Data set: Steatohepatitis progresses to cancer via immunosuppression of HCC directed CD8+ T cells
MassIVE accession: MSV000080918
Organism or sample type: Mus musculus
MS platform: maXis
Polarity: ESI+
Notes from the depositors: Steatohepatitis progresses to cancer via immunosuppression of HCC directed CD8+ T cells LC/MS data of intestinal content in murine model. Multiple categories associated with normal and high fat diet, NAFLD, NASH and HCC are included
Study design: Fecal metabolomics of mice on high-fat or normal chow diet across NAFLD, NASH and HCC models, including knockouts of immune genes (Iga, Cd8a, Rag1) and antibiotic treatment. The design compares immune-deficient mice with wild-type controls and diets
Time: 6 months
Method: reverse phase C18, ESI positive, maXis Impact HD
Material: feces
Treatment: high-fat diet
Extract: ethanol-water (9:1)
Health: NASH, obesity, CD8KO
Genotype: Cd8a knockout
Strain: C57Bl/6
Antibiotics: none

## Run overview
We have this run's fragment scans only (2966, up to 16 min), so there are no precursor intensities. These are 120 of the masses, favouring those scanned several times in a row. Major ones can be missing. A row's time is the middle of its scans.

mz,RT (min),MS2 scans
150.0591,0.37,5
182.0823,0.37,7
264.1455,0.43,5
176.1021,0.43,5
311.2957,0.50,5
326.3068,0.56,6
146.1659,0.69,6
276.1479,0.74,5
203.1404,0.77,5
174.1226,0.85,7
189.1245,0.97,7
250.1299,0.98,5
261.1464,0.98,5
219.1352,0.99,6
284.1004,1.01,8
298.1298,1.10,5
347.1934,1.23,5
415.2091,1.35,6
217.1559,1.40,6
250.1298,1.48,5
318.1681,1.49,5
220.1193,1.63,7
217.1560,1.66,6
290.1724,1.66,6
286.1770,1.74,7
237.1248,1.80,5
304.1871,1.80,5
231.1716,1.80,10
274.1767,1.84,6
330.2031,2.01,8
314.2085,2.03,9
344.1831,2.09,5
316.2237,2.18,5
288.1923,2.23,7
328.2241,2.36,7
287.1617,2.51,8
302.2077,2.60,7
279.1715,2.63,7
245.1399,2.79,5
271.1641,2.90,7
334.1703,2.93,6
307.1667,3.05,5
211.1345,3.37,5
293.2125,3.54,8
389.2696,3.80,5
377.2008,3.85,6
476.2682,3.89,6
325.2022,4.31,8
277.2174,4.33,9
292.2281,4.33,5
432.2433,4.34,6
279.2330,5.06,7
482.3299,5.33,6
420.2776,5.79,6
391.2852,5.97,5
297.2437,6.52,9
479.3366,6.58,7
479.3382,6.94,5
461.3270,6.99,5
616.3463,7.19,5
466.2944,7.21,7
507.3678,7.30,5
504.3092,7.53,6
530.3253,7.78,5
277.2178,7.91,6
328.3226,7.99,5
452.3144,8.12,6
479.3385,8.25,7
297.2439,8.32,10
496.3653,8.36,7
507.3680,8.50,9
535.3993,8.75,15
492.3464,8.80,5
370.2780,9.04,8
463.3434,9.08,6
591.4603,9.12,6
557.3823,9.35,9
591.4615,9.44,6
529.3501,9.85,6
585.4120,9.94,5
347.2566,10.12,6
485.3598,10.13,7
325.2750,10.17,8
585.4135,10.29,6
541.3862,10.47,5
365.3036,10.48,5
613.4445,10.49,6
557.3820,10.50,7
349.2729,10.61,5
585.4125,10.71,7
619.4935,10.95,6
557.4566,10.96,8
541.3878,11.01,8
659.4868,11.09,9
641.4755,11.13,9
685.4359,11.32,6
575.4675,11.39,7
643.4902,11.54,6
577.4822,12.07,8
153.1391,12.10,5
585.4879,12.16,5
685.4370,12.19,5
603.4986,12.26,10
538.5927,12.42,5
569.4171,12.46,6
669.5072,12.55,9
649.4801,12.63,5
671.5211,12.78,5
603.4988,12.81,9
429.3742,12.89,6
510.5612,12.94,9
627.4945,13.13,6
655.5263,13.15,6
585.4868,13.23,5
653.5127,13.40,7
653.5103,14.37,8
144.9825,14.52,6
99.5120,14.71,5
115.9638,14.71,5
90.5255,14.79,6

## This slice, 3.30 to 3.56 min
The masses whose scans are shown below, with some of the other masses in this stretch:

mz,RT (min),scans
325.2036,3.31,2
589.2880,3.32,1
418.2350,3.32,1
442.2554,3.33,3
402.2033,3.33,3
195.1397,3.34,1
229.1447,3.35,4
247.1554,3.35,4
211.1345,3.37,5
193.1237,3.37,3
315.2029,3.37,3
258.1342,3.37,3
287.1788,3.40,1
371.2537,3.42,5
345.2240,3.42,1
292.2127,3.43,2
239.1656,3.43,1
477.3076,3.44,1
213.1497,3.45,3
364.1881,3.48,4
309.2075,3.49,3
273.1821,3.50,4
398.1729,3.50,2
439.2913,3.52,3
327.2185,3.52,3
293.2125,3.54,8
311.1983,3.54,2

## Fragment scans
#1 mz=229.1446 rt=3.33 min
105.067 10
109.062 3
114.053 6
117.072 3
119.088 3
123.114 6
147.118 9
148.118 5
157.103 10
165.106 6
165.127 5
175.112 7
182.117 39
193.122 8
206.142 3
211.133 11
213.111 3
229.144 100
Best ion formula, uncertain: C12H21O4+. A better scan would help confirm this.

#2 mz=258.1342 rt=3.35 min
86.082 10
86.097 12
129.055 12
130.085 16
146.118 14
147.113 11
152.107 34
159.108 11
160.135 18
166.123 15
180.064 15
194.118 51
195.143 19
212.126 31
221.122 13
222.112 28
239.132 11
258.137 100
Mass differences fit 2 H2O to 222.112, CH2O2 + H2O to 194.118. Formula candidates: C12H20NO5+ 0.88. Top candidate: [M+H]+ of C12H19NO5. If C12H20NO5+: assigned product ions: 222.112 C12H16NO3+, 212.126 C11H18NO3+, 194.118 C11H16NO2+, 180.064 C9H10NO3+, 166.123 C10H16NO+, 152.107 C9H14NO+, 146.118 C7H16NO2+, 130.085 C6H12NO2+, 129.055 C6H9O3+, 86.097 C5H12N+. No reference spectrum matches.

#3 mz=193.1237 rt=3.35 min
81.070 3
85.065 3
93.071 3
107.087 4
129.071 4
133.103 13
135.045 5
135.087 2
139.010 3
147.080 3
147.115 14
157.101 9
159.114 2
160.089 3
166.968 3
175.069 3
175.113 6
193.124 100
Composition C12H17O2+; not identified further.
Assigned peaks: 193.124 precursor; 175.113 C12H15O+ (H2O lost); 157.101 C12H13+ (2 H2O lost); 147.115 C11H15+ (CH2O2 lost); 147.080 C10H11O+ (C2H6O lost); 135.045 C8H7O2+ (C4H10 lost); 133.103 C10H13+ (C2H4O2 lost); 129.071 C10H9+; 93.071 C7H9+; 85.065 C5H9O+; 81.070 C6H9+

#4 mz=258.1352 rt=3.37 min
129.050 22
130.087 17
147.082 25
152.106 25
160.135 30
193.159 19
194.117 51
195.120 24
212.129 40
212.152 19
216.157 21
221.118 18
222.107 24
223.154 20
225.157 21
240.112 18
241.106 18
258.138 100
Mass differences fit CH2O2 to 212.129, CH2O2 + H2O to 194.117. No confident formula. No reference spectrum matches.

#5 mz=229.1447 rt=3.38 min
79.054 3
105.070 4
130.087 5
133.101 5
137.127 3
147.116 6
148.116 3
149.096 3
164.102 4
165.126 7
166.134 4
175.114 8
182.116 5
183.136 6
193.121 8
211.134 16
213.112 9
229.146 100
Best ion formula, uncertain: C12H21O4+.
Assigned peaks: 229.146 precursor; 213.112 C11H17O4+ (CH4 lost); 211.134 C12H19O3+ (H2O lost); 193.121 C12H17O2+ (2 H2O lost); 183.136 C11H19O2+ (CH2O2 lost); 165.126 C11H17O+ (CH2O2 + H2O lost); 149.096 C10H13O+; 147.116 C11H15+; 133.101 C10H13+; 105.070 C8H9+; 79.054 C6H7+

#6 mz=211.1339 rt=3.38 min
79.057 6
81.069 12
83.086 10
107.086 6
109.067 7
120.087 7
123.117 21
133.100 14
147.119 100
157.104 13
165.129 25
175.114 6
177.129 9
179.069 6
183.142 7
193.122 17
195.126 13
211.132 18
Composition C12H19O3+; not identified further.

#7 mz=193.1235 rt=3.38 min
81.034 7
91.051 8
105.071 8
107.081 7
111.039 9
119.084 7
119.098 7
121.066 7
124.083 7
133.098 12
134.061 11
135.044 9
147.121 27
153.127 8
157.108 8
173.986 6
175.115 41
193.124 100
Best ion formula, uncertain: C12H17O2+.

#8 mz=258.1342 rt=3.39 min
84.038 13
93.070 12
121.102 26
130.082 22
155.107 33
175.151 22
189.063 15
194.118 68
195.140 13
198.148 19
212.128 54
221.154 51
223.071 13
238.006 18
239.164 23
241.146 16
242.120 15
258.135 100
Best ion formula, uncertain: C12H20NO5+.

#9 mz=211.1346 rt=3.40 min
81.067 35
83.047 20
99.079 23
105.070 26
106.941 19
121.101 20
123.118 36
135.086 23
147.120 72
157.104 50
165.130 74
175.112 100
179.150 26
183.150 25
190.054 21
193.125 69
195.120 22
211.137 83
Mass differences fit H2O to 193.125, CH2O2 to 165.130, 3 H2O to 157.104, CH2O2 + H2O to 147.120. Low-mass fragments fit 123.118 C9H15+, 105.070 C8H9+. No confident formula. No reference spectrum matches.

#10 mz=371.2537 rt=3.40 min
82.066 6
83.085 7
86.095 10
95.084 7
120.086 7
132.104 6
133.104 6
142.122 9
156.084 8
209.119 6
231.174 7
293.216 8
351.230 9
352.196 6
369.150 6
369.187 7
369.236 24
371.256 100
Low-mass fragments fit 83.085 C6H11+, 82.066 C5H8N+. No confident formula. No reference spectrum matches.

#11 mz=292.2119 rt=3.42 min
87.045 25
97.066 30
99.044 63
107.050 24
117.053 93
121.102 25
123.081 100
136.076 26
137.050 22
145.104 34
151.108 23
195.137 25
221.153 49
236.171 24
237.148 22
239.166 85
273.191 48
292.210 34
Best ion formula, uncertain: C14H30NO5+. A better scan would help confirm this.
Assigned peaks: 292.210 precursor; 239.166 C14H23O3+ (2 H2O + NH3 lost); 221.153 C14H21O2+; 195.137 C12H19O2+; 136.076 C8H10NO+; 123.081 C8H11O+; 121.102 C9H13+; 107.050 C7H7O+; 99.044 C5H7O2+; 97.066 C6H9O+; 87.045 C4H7O2+

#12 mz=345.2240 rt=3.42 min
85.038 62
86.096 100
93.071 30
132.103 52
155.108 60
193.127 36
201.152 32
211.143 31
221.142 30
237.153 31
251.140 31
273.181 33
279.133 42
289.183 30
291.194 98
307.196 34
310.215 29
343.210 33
Mass differences fit 3 H2O to 291.194. Low-mass fragments fit 93.071 C7H9+, 86.096 C5H12N+, 85.038 C3H5N2O+. No confident formula. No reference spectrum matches.

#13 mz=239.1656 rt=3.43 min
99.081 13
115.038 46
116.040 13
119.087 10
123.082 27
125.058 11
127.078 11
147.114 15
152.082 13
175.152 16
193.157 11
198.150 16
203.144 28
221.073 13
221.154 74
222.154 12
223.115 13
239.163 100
Best ion formula, uncertain: C14H23O3+.
Assigned peaks: 239.163 precursor; 221.154 C14H21O2+ (H2O lost); 203.144 C14H19O+ (2 H2O lost); 193.157 C13H21O+ (CH2O2 lost); 125.058 C7H9O2+; 123.082 C8H11O+; 115.038 C5H7O3+; 99.081 C6H11O+

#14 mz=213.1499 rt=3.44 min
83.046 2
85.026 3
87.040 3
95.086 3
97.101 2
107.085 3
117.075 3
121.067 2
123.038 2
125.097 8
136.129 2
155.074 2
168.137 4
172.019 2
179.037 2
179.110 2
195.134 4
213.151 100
Best ion formula, uncertain: C12H21O3+.

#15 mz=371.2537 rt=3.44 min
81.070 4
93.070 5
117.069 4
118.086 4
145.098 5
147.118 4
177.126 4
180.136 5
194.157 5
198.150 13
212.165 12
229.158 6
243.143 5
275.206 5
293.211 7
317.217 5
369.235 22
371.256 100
Low-mass fragments fit 118.086 C5H12NO2+. Formula candidates: C19H35N2O5+ 0.32. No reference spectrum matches.

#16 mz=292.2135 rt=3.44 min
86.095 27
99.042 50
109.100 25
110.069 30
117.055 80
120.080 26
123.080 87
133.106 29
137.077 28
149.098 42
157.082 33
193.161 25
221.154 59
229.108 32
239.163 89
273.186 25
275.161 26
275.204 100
Best ion formula, uncertain: C14H30NO5+. A better scan would help confirm this.
Assigned peaks: 239.163 C14H23O3+ (2 H2O + NH3 lost); 221.154 C14H21O2+; 149.098 C10H13O+; 123.080 C8H11O+; 120.080 C8H10N+; 117.055 C5H9O3+; 109.100 C8H13+; 86.095 C5H12N+

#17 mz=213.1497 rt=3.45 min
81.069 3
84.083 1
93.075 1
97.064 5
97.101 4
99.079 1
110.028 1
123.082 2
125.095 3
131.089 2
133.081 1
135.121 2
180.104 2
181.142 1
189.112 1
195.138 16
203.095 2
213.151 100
Best ion formula, uncertain: C12H21O3+.
Assigned peaks: 213.151 precursor; 195.138 C12H19O2+ (H2O lost); 125.095 C8H13O+ (C4H8O2 lost); 123.082 C8H11O+ (C4H10O2 lost); 99.079 C6H11O+; 97.101 C7H13+; 97.064 C6H9O+; 81.069 C6H9+

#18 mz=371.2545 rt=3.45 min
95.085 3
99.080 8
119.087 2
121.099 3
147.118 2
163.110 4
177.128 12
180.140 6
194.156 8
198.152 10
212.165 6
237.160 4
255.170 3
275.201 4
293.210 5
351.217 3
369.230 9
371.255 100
Mass differences fit C6H6 to 293.210. No confident formula. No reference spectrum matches.

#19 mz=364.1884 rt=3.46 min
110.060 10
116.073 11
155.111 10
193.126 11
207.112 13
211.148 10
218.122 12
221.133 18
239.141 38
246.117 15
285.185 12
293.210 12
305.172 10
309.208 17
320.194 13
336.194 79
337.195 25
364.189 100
Composition C18H26N3O5+; not identified further. A better scan would help confirm this.
Assigned peaks: 364.189 precursor; 336.194 C17H26N3O4+ (CO lost); 320.194 C17H26N3O3+ (CO2 lost); 221.133 C17H17+; 211.148 C16H19+; 207.112 C11H15N2O2+; 110.060 C6H8NO+

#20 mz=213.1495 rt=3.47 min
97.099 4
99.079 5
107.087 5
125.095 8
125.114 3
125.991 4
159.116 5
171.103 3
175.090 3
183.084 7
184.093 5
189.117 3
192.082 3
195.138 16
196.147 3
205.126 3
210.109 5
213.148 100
Best ion formula, uncertain: C12H21O3+. A better scan would help confirm this.

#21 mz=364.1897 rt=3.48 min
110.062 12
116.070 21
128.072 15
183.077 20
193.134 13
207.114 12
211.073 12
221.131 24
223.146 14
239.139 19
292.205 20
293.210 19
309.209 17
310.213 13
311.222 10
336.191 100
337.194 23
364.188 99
Composition C18H26N3O5+; not identified further. A better scan would help confirm this.
Assigned peaks: 364.188 precursor; 336.191 C17H26N3O4+ (CO lost); 292.205 C16H26N3O2+ (C2O3 lost); 239.139 C12H19N2O3+; 221.131 C17H17+; 211.073 C9H11N2O4+; 207.114 C11H15N2O2+; 193.134 C11H17N2O+; 183.077 C8H11N2O3+; 128.072 C6H10NO2+; 116.070 C5H10NO2+

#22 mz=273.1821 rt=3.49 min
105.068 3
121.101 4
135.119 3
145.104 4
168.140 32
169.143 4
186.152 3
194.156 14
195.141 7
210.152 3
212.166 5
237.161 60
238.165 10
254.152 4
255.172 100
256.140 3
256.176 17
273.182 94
Likely formula C13H24N2O4 ([M+H]+, ion C13H25N2O4+). Class: Fatty Acyls.
Assigned peaks: 273.182 precursor; 255.172 C13H23N2O3+ (H2O lost); 237.161 C13H21N2O2+ (2 H2O lost); 212.166 C12H22NO2+ (CH3NO2 lost); 168.140 C10H18NO+; 121.101 C9H13+

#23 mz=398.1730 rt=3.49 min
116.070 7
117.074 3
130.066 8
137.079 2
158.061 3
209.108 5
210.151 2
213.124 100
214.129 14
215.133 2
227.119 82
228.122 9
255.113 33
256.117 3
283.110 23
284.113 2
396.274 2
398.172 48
Likely formula C21H23N3O5 ([M+H]+, ion C21H24N3O5+).
Candidates for C21H23N3O5 [M+H]+, with the chance of each: O=C(Cc1c[nH]c2ccccc12)C(=O)N1CCCC1C(=O)N1CCCC1C(=O)O (in silico) (0.21); not listed (0.79)
Assigned peaks: 398.172 precursor; 255.113 C15H15N2O2+; 227.119 C14H15N2O+; 213.124 C10H17N2O3+; 209.108 C14H13N2+; 130.066 C9H8N+; 116.070 C5H10NO2+

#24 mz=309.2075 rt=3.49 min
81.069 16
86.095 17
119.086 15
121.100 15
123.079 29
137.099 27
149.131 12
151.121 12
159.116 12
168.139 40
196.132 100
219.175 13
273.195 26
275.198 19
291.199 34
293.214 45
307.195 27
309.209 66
Mass differences fit H2O to 291.199. Low-mass fragments fit 86.095 C5H12N+. No confident formula. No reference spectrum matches.

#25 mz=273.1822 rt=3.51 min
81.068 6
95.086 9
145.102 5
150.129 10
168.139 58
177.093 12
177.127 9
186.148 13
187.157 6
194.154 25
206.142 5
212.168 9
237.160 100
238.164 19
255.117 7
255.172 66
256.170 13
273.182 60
Likely formula C13H24N2O4 ([M+H]+, ion C13H25N2O4+). Class: Fatty Acyls.
Assigned peaks: 273.182 precursor; 255.172 C13H23N2O3+ (H2O lost); 237.160 C13H21N2O2+ (2 H2O lost); 194.154 C12H20NO+ (CH5NO3 lost); 186.148 C10H20NO2+ (C3H5NO2 lost); 177.127 C12H17O+; 177.093 C11H13O2+; 168.139 C10H18NO+; 145.102 C11H13+; 95.086 C7H11+

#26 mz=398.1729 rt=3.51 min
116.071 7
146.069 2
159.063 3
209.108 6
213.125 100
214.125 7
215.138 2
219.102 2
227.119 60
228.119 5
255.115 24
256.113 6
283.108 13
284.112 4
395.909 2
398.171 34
Likely formula C21H23N3O5 ([M+H]+, ion C21H24N3O5+).
Candidates for C21H23N3O5 [M+H]+, with the chance of each: O=C(Cc1c[nH]c2ccccc12)C(=O)N1CCCC1C(=O)N1CCCC1C(=O)O (in silico) (0.21); not listed (0.79)
Assigned peaks: 398.171 precursor; 283.108 C16H15N2O3+; 256.113 C19H14N+; 227.119 C14H15N2O+; 214.125 C14H16NO+; 213.125 C10H17N2O3+; 209.108 C14H13N2+; 116.071 C5H10NO2+

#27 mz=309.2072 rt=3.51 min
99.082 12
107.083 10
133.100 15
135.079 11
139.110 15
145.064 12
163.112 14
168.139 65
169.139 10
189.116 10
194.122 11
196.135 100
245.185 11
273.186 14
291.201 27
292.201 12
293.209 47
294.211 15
Mass differences fit 2 H2O to 273.186. Low-mass fragments fit 99.082 C6H11O+. No confident formula. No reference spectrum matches.

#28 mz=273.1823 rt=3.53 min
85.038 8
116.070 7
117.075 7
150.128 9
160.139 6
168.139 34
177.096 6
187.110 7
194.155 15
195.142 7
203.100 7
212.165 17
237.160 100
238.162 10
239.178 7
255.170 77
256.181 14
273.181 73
Best ion formula, uncertain: C13H25N2O4+. A better scan would help confirm this.
Assigned peaks: 273.181 precursor; 255.170 C13H23N2O3+ (H2O lost); 237.160 C13H21N2O2+ (2 H2O lost); 212.165 C12H22NO2+ (CH3NO2 lost); 203.100 C8H15N2O4+ (C5H10 lost); 194.155 C12H20NO+ (CH5NO3 lost); 168.139 C10H18NO+; 150.128 C10H16N+; 116.070 C5H10NO2+; 85.038 C3H5N2O+

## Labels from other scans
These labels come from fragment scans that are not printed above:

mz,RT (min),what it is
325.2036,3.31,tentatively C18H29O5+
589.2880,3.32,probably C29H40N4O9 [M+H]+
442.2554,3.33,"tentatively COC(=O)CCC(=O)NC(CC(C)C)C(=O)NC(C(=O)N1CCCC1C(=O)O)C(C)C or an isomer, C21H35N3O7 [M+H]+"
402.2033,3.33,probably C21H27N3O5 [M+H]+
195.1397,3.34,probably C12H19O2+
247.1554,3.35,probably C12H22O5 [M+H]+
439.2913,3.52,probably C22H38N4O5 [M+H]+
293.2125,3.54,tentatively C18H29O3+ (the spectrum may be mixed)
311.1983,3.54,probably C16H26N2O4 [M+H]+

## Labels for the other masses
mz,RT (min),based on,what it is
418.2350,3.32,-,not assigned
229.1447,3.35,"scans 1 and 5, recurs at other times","tentatively C12H21O4+ (perhaps background, or a peak's tail)"
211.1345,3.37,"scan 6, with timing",probably [M+H-2H2O]+ of the molecule that gives 247.1554 (C12H22O5)
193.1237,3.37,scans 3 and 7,C12H17O2+
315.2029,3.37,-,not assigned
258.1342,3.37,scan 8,tentatively C12H20NO5+
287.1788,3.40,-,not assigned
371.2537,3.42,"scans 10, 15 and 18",not assigned
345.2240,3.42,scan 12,not assigned
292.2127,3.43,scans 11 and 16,tentatively C14H30NO5+
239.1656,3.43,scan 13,tentatively C14H23O3+
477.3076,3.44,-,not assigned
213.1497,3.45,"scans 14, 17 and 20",tentatively C12H21O3+
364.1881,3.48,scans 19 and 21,probably C18H26N3O5+
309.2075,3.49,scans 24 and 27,not assigned
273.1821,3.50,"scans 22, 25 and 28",probably C13H24N2O4 [M+H]+
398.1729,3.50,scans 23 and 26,probably C21H23N3O5 [M+H]+
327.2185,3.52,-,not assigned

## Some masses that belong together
- At 3.35 min, 2 masses probably come from one molecule, C12H22O5: 247.1554 [M+H]+ and 211.1345 [M+H-2H2O]+.